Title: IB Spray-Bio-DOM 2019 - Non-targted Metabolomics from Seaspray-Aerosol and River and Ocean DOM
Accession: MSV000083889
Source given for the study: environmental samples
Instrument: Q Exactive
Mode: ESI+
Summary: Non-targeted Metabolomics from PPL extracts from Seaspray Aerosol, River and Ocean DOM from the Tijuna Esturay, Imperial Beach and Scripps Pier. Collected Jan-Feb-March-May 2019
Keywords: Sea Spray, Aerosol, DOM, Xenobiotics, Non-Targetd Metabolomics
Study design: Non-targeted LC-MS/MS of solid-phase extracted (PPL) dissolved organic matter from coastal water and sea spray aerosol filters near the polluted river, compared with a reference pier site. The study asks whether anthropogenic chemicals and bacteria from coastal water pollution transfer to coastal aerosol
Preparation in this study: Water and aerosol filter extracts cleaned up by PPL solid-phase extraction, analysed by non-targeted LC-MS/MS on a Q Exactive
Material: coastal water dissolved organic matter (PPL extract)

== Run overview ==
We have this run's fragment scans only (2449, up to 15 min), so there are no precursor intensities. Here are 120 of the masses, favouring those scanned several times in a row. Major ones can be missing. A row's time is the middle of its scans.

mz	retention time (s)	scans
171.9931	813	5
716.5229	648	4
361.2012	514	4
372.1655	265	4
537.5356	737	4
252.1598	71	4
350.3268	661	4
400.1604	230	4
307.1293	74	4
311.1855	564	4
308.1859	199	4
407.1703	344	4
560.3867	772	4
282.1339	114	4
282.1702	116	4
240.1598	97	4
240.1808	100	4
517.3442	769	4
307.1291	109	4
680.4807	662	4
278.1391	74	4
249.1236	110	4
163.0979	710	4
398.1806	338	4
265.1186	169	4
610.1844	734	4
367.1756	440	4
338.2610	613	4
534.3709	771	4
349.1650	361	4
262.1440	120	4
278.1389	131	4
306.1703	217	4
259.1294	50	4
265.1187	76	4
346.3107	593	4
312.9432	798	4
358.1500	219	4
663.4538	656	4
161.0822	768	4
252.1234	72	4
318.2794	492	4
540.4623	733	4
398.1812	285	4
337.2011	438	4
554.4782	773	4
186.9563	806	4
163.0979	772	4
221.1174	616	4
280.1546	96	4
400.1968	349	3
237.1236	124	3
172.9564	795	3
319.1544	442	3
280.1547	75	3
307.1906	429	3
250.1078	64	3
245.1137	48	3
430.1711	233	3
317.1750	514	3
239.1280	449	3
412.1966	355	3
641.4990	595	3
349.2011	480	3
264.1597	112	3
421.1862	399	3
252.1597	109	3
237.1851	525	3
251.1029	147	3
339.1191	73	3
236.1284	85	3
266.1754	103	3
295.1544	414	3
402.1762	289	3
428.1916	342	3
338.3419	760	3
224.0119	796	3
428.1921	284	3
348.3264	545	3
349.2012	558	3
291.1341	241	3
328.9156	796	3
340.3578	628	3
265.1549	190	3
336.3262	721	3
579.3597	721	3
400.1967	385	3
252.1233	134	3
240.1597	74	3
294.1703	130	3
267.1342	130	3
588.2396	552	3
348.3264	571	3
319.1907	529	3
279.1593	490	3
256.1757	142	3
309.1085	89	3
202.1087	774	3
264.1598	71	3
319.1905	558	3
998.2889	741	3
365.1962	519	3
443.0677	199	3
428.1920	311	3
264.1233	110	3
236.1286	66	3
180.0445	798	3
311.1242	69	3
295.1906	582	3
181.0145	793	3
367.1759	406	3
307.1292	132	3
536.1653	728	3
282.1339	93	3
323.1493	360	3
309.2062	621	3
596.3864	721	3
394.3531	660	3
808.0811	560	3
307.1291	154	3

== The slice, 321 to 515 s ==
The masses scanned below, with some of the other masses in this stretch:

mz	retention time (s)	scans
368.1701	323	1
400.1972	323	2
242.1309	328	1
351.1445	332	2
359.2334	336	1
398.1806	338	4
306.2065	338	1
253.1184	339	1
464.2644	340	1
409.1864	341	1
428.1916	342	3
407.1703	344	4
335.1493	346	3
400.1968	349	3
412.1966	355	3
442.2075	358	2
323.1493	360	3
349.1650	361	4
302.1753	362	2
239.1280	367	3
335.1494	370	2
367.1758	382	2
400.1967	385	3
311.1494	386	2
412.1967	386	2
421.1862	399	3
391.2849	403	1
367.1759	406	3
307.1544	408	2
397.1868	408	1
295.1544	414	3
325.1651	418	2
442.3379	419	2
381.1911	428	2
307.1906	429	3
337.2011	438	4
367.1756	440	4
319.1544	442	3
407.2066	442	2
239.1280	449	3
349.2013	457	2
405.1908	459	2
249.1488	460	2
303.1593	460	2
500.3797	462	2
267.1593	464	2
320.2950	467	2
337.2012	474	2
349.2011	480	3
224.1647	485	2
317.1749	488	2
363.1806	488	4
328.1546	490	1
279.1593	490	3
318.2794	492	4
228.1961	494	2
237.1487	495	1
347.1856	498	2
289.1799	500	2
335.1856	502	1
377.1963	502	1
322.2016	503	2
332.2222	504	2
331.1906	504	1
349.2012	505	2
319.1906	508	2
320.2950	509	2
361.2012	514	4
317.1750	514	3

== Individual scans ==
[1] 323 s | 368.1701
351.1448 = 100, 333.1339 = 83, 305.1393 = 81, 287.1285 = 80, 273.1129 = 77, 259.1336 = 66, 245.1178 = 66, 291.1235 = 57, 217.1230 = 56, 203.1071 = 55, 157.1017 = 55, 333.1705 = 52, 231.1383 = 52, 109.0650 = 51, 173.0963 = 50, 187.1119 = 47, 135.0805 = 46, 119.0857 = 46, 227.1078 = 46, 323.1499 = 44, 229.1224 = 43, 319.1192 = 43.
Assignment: Ion C18H26NO7+, likely [M+NH4]+ of C18H22O7; structure open.
Peak formulas, by exact mass: m/z 109.0650 C7H9O+ | m/z 119.0857 C9H11+ | m/z 135.0805 C9H11O+ | m/z 157.1017 C12H13+ | m/z 173.0963 C12H13O+ | m/z 187.1119 C13H15O+ | m/z 203.1071 C13H15O2+ | m/z 217.1230 C14H17O2+ | m/z 227.1078 C15H15O2+ | m/z 229.1224 C15H17O2+ | m/z 231.1383 C15H19O2+ | m/z 245.1178 C15H17O3+ | m/z 259.1336 C16H19O3+ | m/z 273.1129 C16H17O4+ | m/z 287.1285 C17H19O4+ | m/z 291.1235 C16H19O5+ | m/z 305.1393 C17H21O5+ | m/z 323.1499 C17H23O6+ | m/z 333.1339 C18H21O6+ | m/z 351.1448 C18H23O7+

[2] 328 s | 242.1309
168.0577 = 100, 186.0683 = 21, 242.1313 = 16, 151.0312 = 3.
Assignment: [M+H]+ of threo-Dihydrobupropion (C13H20ClNO); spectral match. c1cc(Cl)cc(C(O)C(C)NC(C)(C)C)c1. (Benzene and substituted derivatives).
Peak formulas, by exact mass: m/z 168.0577 C9H11ClN+ | m/z 186.0683 C9H13ClNO+ | m/z 242.1313 C13H21ClNO+ precursor

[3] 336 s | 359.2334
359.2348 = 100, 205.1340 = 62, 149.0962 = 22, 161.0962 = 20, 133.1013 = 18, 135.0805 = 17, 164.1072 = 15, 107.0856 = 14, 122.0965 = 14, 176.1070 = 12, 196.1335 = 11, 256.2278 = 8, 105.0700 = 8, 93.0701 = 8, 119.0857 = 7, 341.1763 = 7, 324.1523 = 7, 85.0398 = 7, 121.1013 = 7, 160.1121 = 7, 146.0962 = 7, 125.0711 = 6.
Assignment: Ion C21H31N2O3+, likely [M+H]+ of C21H30N2O3; structure open.
Peak formulas, by exact mass: m/z 85.0398 C3H5N2O+ | m/z 93.0701 C7H9+ | m/z 105.0700 C8H9+ | m/z 107.0856 C8H11+ | m/z 119.0857 C9H11+ | m/z 121.1013 C9H13+ | m/z 122.0965 C8H12N+ | m/z 125.0711 C6H9N2O+ | m/z 133.1013 C10H13+ | m/z 135.0805 C9H11O+ | m/z 146.0962 C10H12N+ | m/z 149.0962 C10H13O+ | m/z 160.1121 C11H14N+ | m/z 161.0962 C11H13O+ | m/z 164.1072 C10H14NO+ | m/z 176.1070 C11H14NO+ | m/z 196.1335 C11H18NO2+ | m/z 205.1340 C12H17N2O+ | m/z 359.2348 C21H31N2O3+ precursor

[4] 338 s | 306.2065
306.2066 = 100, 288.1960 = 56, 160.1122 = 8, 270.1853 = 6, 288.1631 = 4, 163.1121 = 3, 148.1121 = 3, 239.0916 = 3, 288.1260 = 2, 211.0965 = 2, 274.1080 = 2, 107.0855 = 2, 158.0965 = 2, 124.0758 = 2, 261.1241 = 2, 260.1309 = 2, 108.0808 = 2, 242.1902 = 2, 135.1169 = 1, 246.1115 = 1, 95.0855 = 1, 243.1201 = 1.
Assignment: Ion C18H28NO3+, likely [M+H]+ of C18H27NO3; structure open.
Peak formulas, by exact mass: m/z 107.0855 C8H11+ | m/z 148.1121 C10H14N+ | m/z 160.1122 C11H14N+ | m/z 163.1121 C11H15O+ | m/z 270.1853 C18H24NO+ | m/z 288.1960 C18H26NO2+ | m/z 306.2066 C18H28NO3+ precursor

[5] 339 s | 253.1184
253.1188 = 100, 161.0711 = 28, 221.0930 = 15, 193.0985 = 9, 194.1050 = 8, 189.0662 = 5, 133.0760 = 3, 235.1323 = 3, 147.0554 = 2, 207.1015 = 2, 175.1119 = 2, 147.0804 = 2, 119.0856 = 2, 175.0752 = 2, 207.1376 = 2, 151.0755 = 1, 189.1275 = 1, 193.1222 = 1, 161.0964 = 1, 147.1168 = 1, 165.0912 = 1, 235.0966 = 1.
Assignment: Ion C12H17N2O4+, likely [M+H]+ of C12H16N2O4; structure open.
Peak formulas, by exact mass: m/z 119.0856 C9H11+ | m/z 133.0760 C8H9N2+ | m/z 147.0554 C8H7N2O+ | m/z 147.0804 C10H11O+ | m/z 147.1168 C11H15+ | m/z 151.0755 C9H11O2+ | m/z 161.0711 C9H9N2O+ | m/z 161.0964 C11H13O+ | m/z 165.0912 C10H13O2+ | m/z 175.0752 C11H11O2+ | m/z 189.0662 C10H9N2O2+ | m/z 194.1050 C10H14N2O2+• | m/z 221.0930 C11H13N2O3+ | m/z 253.1188 C12H17N2O4+ precursor
Chance of each structure for C12H16N2O4 [M+H]+: methyl 3-[5-(3-methoxy-3-oxopropyl)pyrazin-2-yl]propanoate, COC(=O)CCc1cnc(CCC(=O)OC)cn1 11% | not listed 89%

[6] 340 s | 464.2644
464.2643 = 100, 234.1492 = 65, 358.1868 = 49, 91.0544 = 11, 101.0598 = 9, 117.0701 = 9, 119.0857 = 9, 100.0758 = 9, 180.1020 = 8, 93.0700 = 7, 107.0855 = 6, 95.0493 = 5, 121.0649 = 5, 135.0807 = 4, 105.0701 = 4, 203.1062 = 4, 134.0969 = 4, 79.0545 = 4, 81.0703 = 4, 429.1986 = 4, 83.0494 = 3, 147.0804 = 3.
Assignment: Composition C25H38NO7+; not identified further.
Peak formulas, by exact mass: m/z 79.0545 C6H7+ | m/z 81.0703 C6H9+ | m/z 83.0494 C5H7O+ | m/z 91.0544 C7H7+ | m/z 93.0700 C7H9+ | m/z 95.0493 C6H7O+ | m/z 100.0758 C5H10NO+ | m/z 101.0598 C5H9O2+ | m/z 105.0701 C8H9+ | m/z 107.0855 C8H11+ | m/z 117.0701 C9H9+ | m/z 119.0857 C9H11+ | m/z 121.0649 C8H9O+ | m/z 134.0969 C9H12N+ | m/z 135.0807 C9H11O+ | m/z 147.0804 C10H11O+ | m/z 180.1020 C10H14NO2+ | m/z 203.1062 C13H15O2+ | m/z 234.1492 C14H20NO2+ | m/z 358.1868 C17H28NO7+ | m/z 464.2643 C25H38NO7+ precursor

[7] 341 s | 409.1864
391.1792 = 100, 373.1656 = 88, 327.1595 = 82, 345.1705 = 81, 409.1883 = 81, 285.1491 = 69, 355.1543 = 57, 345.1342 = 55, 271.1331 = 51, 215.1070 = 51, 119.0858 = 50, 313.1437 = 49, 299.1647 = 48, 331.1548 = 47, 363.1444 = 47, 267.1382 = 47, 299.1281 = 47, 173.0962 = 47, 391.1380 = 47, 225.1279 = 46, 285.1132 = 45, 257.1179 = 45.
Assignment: Ion C21H29O8+, likely [M+H]+ of C21H28O8; structure open.
Peak formulas, by exact mass: m/z 119.0858 C9H11+ | m/z 173.0962 C12H13O+ | m/z 215.1070 C14H15O2+ | m/z 225.1279 C16H17O+ | m/z 257.1179 C16H17O3+ | m/z 267.1382 C18H19O2+ | m/z 271.1331 C17H19O3+ | m/z 285.1491 C18H21O3+ | m/z 299.1281 C18H19O4+ | m/z 299.1647 C19H23O3+ | m/z 313.1437 C19H21O4+ | m/z 327.1595 C20H23O4+ | m/z 331.1548 C19H23O5+ | m/z 345.1342 C19H21O6+ | m/z 345.1705 C20H25O5+ | m/z 355.1543 C21H23O5+ | m/z 363.1444 C19H23O7+ | m/z 373.1656 C21H25O6+ | m/z 409.1883 C21H29O8+ precursor

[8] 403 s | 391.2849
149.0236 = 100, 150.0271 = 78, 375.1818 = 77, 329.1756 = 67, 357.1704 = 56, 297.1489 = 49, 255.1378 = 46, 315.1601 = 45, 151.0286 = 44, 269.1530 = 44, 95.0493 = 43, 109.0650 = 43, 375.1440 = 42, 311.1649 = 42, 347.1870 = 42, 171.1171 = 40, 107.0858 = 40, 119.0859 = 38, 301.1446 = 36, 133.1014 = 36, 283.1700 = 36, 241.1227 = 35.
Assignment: Best ion formula, uncertain: C24H39O4+.
Peak formulas, by exact mass: m/z 95.0493 C6H7O+ | m/z 107.0858 C8H11+ | m/z 109.0650 C7H9O+ | m/z 119.0859 C9H11+ | m/z 133.1014 C10H13+ | m/z 149.0236 C8H5O3+ | m/z 171.1171 C13H15+

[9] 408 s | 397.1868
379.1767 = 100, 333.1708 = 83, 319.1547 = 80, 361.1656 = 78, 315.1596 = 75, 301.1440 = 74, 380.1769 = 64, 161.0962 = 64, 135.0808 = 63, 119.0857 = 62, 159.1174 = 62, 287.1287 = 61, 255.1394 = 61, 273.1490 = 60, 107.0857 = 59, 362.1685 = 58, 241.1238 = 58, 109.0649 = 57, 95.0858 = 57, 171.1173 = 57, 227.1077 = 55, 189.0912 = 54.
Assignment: Ion C20H29O8+, likely [M+H]+ of C20H28O8; structure open.
Peak formulas, by exact mass: m/z 95.0858 C7H11+ | m/z 107.0857 C8H11+ | m/z 109.0649 C7H9O+ | m/z 119.0857 C9H11+ | m/z 135.0808 C9H11O+ | m/z 159.1174 C12H15+ | m/z 161.0962 C11H13O+ | m/z 171.1173 C13H15+ | m/z 189.0912 C12H13O2+ | m/z 273.1490 C17H21O3+ | m/z 287.1287 C17H19O4+ | m/z 301.1440 C18H21O4+ | m/z 315.1596 C19H23O4+ | m/z 319.1547 C18H23O5+ | m/z 333.1708 C19H25O5+ | m/z 361.1656 C20H25O6+

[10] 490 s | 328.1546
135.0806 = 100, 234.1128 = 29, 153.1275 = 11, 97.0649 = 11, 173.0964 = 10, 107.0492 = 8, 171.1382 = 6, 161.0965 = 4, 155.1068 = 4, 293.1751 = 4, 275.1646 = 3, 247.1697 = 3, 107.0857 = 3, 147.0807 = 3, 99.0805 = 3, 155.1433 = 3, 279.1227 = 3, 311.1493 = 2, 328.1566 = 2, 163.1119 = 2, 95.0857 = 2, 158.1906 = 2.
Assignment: Ion C19H22NO4+, likely [M+H]+ of C19H21NO4; structure open.
Peak formulas, by exact mass: m/z 97.0649 C6H9O+ | m/z 107.0492 C7H7O+ | m/z 135.0806 C9H11O+ | m/z 153.1275 C10H17O+ | m/z 161.0965 C11H13O+ | m/z 173.0964 C12H13O+ | m/z 234.1128 C13H16NO3+ | m/z 328.1566 C19H22NO4+ precursor

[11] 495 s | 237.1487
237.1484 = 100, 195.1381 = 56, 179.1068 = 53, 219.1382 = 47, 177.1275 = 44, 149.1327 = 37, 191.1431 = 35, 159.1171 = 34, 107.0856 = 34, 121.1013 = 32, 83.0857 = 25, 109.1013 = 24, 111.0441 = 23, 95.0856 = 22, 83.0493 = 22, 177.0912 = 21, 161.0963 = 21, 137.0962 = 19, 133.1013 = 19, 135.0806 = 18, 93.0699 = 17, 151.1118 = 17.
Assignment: Ion C14H21O3+, likely [M+H]+ of C14H20O3; structure open.
Peak formulas, by exact mass: m/z 83.0493 C5H7O+ | m/z 83.0857 C6H11+ | m/z 93.0699 C7H9+ | m/z 95.0856 C7H11+ | m/z 107.0856 C8H11+ | m/z 109.1013 C8H13+ | m/z 111.0441 C6H7O2+ | m/z 121.1013 C9H13+ | m/z 133.1013 C10H13+ | m/z 135.0806 C9H11O+ | m/z 137.0962 C9H13O+ | m/z 149.1327 C11H17+ | m/z 151.1118 C10H15O+ | m/z 159.1171 C12H15+ | m/z 161.0963 C11H13O+ | m/z 177.0912 C11H13O2+ | m/z 177.1275 C12H17O+ | m/z 179.1068 C11H15O2+ | m/z 191.1431 C13H19O+ | m/z 195.1381 C12H19O2+ | m/z 219.1382 C14H19O2+ | m/z 237.1484 C14H21O3+ precursor

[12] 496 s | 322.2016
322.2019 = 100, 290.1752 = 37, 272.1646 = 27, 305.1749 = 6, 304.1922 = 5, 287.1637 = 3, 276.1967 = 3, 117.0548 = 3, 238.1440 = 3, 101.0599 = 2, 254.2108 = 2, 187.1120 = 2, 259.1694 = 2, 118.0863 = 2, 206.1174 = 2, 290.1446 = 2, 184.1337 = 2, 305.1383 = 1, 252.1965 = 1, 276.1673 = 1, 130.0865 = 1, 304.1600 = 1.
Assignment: Composition C18H28NO4+; not identified further.
Peak formulas, by exact mass: m/z 101.0599 C5H9O2+ | m/z 117.0548 C5H9O3+ | m/z 118.0863 C5H12NO2+ | m/z 184.1337 C10H18NO2+ | m/z 187.1120 C13H15O+ | m/z 206.1174 C12H16NO2+ | m/z 238.1440 C13H20NO3+ | m/z 259.1694 C17H23O2+ | m/z 272.1646 C17H22NO2+ | m/z 276.1967 C17H26NO2+ | m/z 287.1637 C18H23O3+ | m/z 290.1752 C17H24NO3+ | m/z 305.1749 C18H25O4+ | m/z 322.2019 C18H28NO4+ precursor

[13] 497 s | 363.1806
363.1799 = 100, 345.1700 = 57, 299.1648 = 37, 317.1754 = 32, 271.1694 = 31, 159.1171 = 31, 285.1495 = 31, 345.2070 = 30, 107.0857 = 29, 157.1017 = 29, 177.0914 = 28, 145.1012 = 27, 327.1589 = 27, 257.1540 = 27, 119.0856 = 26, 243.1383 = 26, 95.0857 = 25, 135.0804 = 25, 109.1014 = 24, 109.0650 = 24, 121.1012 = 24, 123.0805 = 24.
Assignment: Ion C20H27O6+, likely [M+H]+ of C20H26O6; structure open.
Peak formulas, by exact mass: m/z 95.0857 C7H11+ | m/z 107.0857 C8H11+ | m/z 109.0650 C7H9O+ | m/z 109.1014 C8H13+ | m/z 119.0856 C9H11+ | m/z 121.1012 C9H13+ | m/z 123.0805 C8H11O+ | m/z 135.0804 C9H11O+ | m/z 145.1012 C11H13+ | m/z 157.1017 C12H13+ | m/z 159.1171 C12H15+ | m/z 177.0914 C11H13O2+ | m/z 243.1383 C16H19O2+ | m/z 257.1540 C17H21O2+ | m/z 271.1694 C18H23O2+ | m/z 285.1495 C18H21O3+ | m/z 299.1648 C19H23O3+ | m/z 317.1754 C19H25O4+ | m/z 327.1589 C20H23O4+ | m/z 345.1700 C20H25O5+ | m/z 363.1799 C20H27O6+ precursor

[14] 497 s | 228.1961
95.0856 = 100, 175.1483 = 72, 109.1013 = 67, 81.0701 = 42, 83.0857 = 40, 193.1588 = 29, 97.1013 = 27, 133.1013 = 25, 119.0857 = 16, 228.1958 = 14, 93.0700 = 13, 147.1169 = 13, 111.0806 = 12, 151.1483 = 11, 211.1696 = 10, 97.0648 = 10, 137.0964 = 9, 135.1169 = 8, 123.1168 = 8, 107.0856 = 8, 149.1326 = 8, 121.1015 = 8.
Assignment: Composition C13H26NO2+; not identified further. Likely class: Fatty Acyls.
Peak formulas, by exact mass: m/z 81.0701 C6H9+ | m/z 83.0857 C6H11+ | m/z 93.0700 C7H9+ | m/z 95.0856 C7H11+ | m/z 97.0648 C6H9O+ | m/z 97.1013 C7H13+ | m/z 107.0856 C8H11+ | m/z 109.1013 C8H13+ | m/z 111.0806 C7H11O+ | m/z 119.0857 C9H11+ | m/z 121.1015 C9H13+ | m/z 123.1168 C9H15+ | m/z 133.1013 C10H13+ | m/z 135.1169 C10H15+ | m/z 147.1169 C11H15+ | m/z 149.1326 C11H17+ | m/z 151.1483 C11H19+ | m/z 175.1483 C13H19+ | m/z 193.1588 C13H21O+ | m/z 211.1696 C13H23O2+ | m/z 228.1958 C13H26NO2+ precursor

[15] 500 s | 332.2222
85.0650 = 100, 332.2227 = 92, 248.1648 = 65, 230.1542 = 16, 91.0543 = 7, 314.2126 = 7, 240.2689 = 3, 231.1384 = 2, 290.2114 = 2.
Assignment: Composition C20H30NO3+; not identified further.
Peak formulas, by exact mass: m/z 85.0650 C5H9O+ | m/z 91.0543 C7H7+ | m/z 230.1542 C15H20NO+ | m/z 248.1648 C15H22NO2+ | m/z 314.2126 C20H28NO2+ | m/z 332.2227 C20H30NO3+ precursor

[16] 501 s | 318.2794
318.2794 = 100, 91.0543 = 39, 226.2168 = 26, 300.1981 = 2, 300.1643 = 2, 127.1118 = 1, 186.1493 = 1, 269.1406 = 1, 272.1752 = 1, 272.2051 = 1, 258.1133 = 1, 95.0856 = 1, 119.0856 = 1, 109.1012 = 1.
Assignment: Ion C21H36NO+, likely [M]+ of C21H36NO; structure open.
Peak formulas, by exact mass: m/z 91.0543 C7H7+ | m/z 226.2168 C14H28NO+ | m/z 318.2794 C21H36NO+ precursor
Chance of each structure for C21H36NO [M]+: CC(=O)CCCCCCCCCC[N+](C)(C)Cc1ccccc1 (in silico) 18% | not listed 82%

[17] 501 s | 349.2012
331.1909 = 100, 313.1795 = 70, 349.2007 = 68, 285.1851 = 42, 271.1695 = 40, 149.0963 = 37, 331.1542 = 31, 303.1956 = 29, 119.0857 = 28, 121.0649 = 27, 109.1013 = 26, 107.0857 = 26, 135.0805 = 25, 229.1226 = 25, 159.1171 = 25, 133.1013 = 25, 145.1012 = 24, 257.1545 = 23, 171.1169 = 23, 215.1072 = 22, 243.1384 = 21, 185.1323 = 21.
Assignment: Ion C20H29O5+, likely [M+H]+ of C20H28O5; structure open.
Peak formulas, by exact mass: m/z 107.0857 C8H11+ | m/z 109.1013 C8H13+ | m/z 119.0857 C9H11+ | m/z 121.0649 C8H9O+ | m/z 133.1013 C10H13+ | m/z 135.0805 C9H11O+ | m/z 145.1012 C11H13+ | m/z 149.0963 C10H13O+ | m/z 159.1171 C12H15+ | m/z 171.1169 C13H15+ | m/z 185.1323 C14H17+ | m/z 215.1072 C14H15O2+ | m/z 229.1226 C15H17O2+ | m/z 243.1384 C16H19O2+ | m/z 257.1545 C17H21O2+ | m/z 271.1695 C18H23O2+ | m/z 285.1851 C19H25O2+ | m/z 303.1956 C19H27O3+ | m/z 313.1795 C20H25O3+ | m/z 331.1909 C20H27O4+ | m/z 349.2007 C20H29O5+ precursor

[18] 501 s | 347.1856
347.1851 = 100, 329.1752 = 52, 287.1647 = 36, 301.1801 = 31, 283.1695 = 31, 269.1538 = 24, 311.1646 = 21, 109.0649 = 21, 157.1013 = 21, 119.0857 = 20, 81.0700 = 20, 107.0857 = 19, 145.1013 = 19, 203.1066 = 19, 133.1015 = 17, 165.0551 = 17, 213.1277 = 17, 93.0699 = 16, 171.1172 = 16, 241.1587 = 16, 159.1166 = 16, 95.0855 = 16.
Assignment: Composition C20H27O5+; not identified further.
Peak formulas, by exact mass: m/z 81.0700 C6H9+ | m/z 93.0699 C7H9+ | m/z 95.0855 C7H11+ | m/z 107.0857 C8H11+ | m/z 109.0649 C7H9O+ | m/z 119.0857 C9H11+ | m/z 133.1015 C10H13+ | m/z 145.1013 C11H13+ | m/z 157.1013 C12H13+ | m/z 159.1166 C12H15+ | m/z 165.0551 C9H9O3+ | m/z 171.1172 C13H15+ | m/z 203.1066 C13H15O2+ | m/z 213.1277 C15H17O+ | m/z 241.1587 C17H21O+ | m/z 269.1538 C18H21O2+ | m/z 283.1695 C19H23O2+ | m/z 287.1647 C18H23O3+ | m/z 301.1801 C19H25O3+ | m/z 311.1646 C20H23O3+ | m/z 329.1752 C20H25O4+ | m/z 347.1851 C20H27O5+ precursor

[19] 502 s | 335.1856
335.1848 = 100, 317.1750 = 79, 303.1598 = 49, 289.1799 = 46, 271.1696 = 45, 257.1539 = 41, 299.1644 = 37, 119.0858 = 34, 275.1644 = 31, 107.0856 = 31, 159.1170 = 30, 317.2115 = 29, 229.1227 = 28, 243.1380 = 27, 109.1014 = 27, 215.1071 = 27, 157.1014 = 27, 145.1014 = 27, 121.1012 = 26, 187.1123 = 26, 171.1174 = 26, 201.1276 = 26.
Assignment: Composition C19H27O5+; not identified further.
Peak formulas, by exact mass: m/z 107.0856 C8H11+ | m/z 109.1014 C8H13+ | m/z 119.0858 C9H11+ | m/z 121.1012 C9H13+ | m/z 145.1014 C11H13+ | m/z 157.1014 C12H13+ | m/z 159.1170 C12H15+ | m/z 171.1174 C13H15+ | m/z 187.1123 C13H15O+ | m/z 201.1276 C14H17O+ | m/z 215.1071 C14H15O2+ | m/z 229.1227 C15H17O2+ | m/z 243.1380 C16H19O2+ | m/z 257.1539 C17H21O2+ | m/z 271.1696 C18H23O2+ | m/z 275.1644 C17H23O3+ | m/z 289.1799 C18H25O3+ | m/z 299.1644 C19H23O3+ | m/z 303.1598 C18H23O4+ | m/z 317.1750 C19H25O4+ | m/z 335.1848 C19H27O5+ precursor

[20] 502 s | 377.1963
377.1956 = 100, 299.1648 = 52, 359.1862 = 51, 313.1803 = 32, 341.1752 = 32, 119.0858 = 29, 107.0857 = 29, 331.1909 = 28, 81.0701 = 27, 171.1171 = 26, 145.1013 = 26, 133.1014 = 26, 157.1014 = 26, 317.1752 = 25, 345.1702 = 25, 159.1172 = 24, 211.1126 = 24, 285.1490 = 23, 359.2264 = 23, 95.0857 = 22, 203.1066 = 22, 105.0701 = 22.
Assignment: Ion C21H29O6+, likely [M+H]+ of C21H28O6; structure open. Likely class: Prenol lipids.
Peak formulas, by exact mass: m/z 81.0701 C6H9+ | m/z 95.0857 C7H11+ | m/z 105.0701 C8H9+ | m/z 107.0857 C8H11+ | m/z 119.0858 C9H11+ | m/z 133.1014 C10H13+ | m/z 145.1013 C11H13+ | m/z 157.1014 C12H13+ | m/z 159.1172 C12H15+ | m/z 171.1171 C13H15+ | m/z 203.1066 C13H15O2+ | m/z 211.1126 C15H15O+ | m/z 285.1490 C18H21O3+ | m/z 299.1648 C19H23O3+ | m/z 313.1803 C20H25O3+ | m/z 317.1752 C19H25O4+ | m/z 331.1909 C20H27O4+ | m/z 341.1752 C21H25O4+ | m/z 345.1702 C20H25O5+ | m/z 359.1862 C21H27O5+ | m/z 377.1956 C21H29O6+ precursor

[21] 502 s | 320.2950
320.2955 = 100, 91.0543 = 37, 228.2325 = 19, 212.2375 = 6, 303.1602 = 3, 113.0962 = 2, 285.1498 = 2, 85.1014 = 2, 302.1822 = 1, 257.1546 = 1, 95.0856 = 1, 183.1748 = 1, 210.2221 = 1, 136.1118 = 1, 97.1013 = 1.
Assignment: Composition C21H38NO+; not identified further. Likely class: Benzene and substituted derivatives.
Peak formulas, by exact mass: m/z 85.1014 C6H13+ | m/z 91.0543 C7H7+ | m/z 113.0962 C7H13O+ | m/z 212.2375 C14H30N+ | m/z 228.2325 C14H30NO+ | m/z 320.2955 C21H38NO+ precursor

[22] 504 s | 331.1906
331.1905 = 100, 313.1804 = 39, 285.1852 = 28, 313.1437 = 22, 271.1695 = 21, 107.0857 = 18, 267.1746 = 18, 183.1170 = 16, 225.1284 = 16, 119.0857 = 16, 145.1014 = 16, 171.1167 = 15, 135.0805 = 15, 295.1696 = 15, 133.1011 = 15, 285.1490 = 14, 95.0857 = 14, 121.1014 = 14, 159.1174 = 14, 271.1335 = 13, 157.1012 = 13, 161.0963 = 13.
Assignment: Composition C20H27O4+; not identified further.
Peak formulas, by exact mass: m/z 95.0857 C7H11+ | m/z 107.0857 C8H11+ | m/z 119.0857 C9H11+ | m/z 121.1014 C9H13+ | m/z 133.1011 C10H13+ | m/z 135.0805 C9H11O+ | m/z 145.1014 C11H13+ | m/z 157.1012 C12H13+ | m/z 159.1174 C12H15+ | m/z 161.0963 C11H13O+ | m/z 171.1167 C13H15+ | m/z 183.1170 C14H15+ | m/z 225.1284 C16H17O+ | m/z 267.1746 C19H23O+ | m/z 271.1335 C17H19O3+ | m/z 271.1695 C18H23O2+ | m/z 285.1490 C18H21O3+ | m/z 285.1852 C19H25O2+ | m/z 295.1696 C20H23O2+ | m/z 313.1804 C20H25O3+ | m/z 331.1905 C20H27O4+ precursor

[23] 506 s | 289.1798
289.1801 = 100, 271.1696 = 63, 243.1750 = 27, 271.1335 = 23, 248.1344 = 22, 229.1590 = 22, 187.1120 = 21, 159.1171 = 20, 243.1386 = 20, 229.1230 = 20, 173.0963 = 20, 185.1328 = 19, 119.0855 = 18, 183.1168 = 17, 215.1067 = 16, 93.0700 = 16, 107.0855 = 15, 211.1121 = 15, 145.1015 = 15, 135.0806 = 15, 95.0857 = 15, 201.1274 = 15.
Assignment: Composition C18H25O3+; not identified further.
Peak formulas, by exact mass: m/z 93.0700 C7H9+ | m/z 95.0857 C7H11+ | m/z 107.0855 C8H11+ | m/z 119.0855 C9H11+ | m/z 135.0806 C9H11O+ | m/z 145.1015 C11H13+ | m/z 159.1171 C12H15+ | m/z 173.0963 C12H13O+ | m/z 183.1168 C14H15+ | m/z 185.1328 C14H17+ | m/z 187.1120 C13H15O+ | m/z 201.1274 C14H17O+ | m/z 211.1121 C15H15O+ | m/z 215.1067 C14H15O2+ | m/z 229.1230 C15H17O2+ | m/z 229.1590 C16H21O+ | m/z 243.1386 C16H19O2+ | m/z 243.1750 C17H23O+ | m/z 271.1696 C18H23O2+ | m/z 289.1801 C18H25O3+ precursor

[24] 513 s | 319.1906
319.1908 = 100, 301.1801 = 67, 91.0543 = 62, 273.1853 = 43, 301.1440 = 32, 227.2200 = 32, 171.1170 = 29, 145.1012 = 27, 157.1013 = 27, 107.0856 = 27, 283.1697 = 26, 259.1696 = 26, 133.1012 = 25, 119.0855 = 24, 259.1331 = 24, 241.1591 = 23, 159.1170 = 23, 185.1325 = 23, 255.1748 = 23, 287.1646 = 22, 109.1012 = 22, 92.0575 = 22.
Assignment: Composition C19H27O4+; not identified further.
Peak formulas, by exact mass: m/z 91.0543 C7H7+ | m/z 107.0856 C8H11+ | m/z 109.1012 C8H13+ | m/z 119.0855 C9H11+ | m/z 133.1012 C10H13+ | m/z 145.1012 C11H13+ | m/z 157.1013 C12H13+ | m/z 159.1170 C12H15+ | m/z 171.1170 C13H15+ | m/z 185.1325 C14H17+ | m/z 241.1591 C17H21O+ | m/z 255.1748 C18H23O+ | m/z 259.1331 C16H19O3+ | m/z 259.1696 C17H23O2+ | m/z 273.1853 C18H25O2+ | m/z 283.1697 C19H23O2+ | m/z 287.1646 C18H23O3+ | m/z 301.1801 C19H25O3+ | m/z 319.1908 C19H27O4+ precursor

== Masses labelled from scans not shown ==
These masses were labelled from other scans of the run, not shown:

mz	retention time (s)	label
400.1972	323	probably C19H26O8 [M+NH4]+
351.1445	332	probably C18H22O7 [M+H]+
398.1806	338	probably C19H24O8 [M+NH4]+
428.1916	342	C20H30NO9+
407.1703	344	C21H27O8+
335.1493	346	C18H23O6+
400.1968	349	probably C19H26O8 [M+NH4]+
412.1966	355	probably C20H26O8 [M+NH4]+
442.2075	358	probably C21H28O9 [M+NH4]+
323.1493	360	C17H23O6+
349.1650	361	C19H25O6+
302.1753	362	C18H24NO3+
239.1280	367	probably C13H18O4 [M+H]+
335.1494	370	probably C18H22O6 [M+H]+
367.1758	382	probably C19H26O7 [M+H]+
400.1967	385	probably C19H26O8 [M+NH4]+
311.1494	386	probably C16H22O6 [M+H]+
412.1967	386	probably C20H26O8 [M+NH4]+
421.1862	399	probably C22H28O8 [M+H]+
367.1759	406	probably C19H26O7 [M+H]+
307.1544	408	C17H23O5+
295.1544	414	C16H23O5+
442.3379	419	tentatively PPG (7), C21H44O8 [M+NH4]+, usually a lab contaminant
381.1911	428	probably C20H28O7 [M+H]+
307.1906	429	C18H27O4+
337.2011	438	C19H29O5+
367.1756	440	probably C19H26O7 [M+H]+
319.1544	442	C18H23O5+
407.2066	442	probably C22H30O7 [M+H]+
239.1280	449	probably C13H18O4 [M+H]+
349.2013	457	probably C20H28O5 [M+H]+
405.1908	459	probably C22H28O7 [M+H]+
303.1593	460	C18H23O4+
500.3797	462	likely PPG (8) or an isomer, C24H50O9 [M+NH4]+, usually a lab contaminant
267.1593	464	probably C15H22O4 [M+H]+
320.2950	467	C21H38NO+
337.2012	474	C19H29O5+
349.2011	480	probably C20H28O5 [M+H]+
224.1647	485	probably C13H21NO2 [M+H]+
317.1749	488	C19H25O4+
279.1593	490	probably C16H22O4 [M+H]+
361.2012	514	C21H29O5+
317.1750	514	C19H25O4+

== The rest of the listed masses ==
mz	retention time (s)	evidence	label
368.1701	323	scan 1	probably C18H22O7 [M+NH4]+
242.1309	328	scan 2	putatively threo-Dihydrobupropion, C13H20ClNO [M+H]+
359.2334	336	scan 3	probably C21H30N2O3 [M+H]+
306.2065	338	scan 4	probably C18H27NO3 [M+H]+
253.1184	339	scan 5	probably C12H16N2O4 [M+H]+
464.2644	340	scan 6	C25H38NO7+
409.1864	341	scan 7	probably C21H28O8 [M+H]+
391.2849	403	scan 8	tentatively C24H39O4+
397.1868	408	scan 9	probably C20H28O8 [M+H]+
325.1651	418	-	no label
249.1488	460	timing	probably [M+H-H2O]+ of the molecule that gives 267.1593 (C15H22O4)
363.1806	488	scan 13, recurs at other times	probably C20H26O6 [M+H]+ (perhaps background, or a peak's tail)
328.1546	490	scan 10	probably C19H21NO4 [M+H]+
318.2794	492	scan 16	probably C21H36NO [M]+
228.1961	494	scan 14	C13H26NO2+
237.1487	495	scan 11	probably C14H20O3 [M+H]+
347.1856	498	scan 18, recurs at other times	C20H27O5+ (perhaps background, or a peak's tail)
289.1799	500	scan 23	C18H25O3+
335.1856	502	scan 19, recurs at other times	C19H27O5+ (perhaps background, or a peak's tail)
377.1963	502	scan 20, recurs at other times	probably C21H28O6 [M+H]+ (perhaps background, or a peak's tail)
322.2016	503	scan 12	C18H28NO4+
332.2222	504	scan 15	C20H30NO3+
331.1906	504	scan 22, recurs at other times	C20H27O4+ (perhaps background, or a peak's tail)
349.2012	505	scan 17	probably C20H28O5 [M+H]+
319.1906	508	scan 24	C19H27O4+
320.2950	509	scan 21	C21H38NO+

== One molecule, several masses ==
- At 464 s, 2 masses probably come from one molecule, C15H22O4: 267.1593 [M+H]+ and 249.1488 [M+H-H2O]+.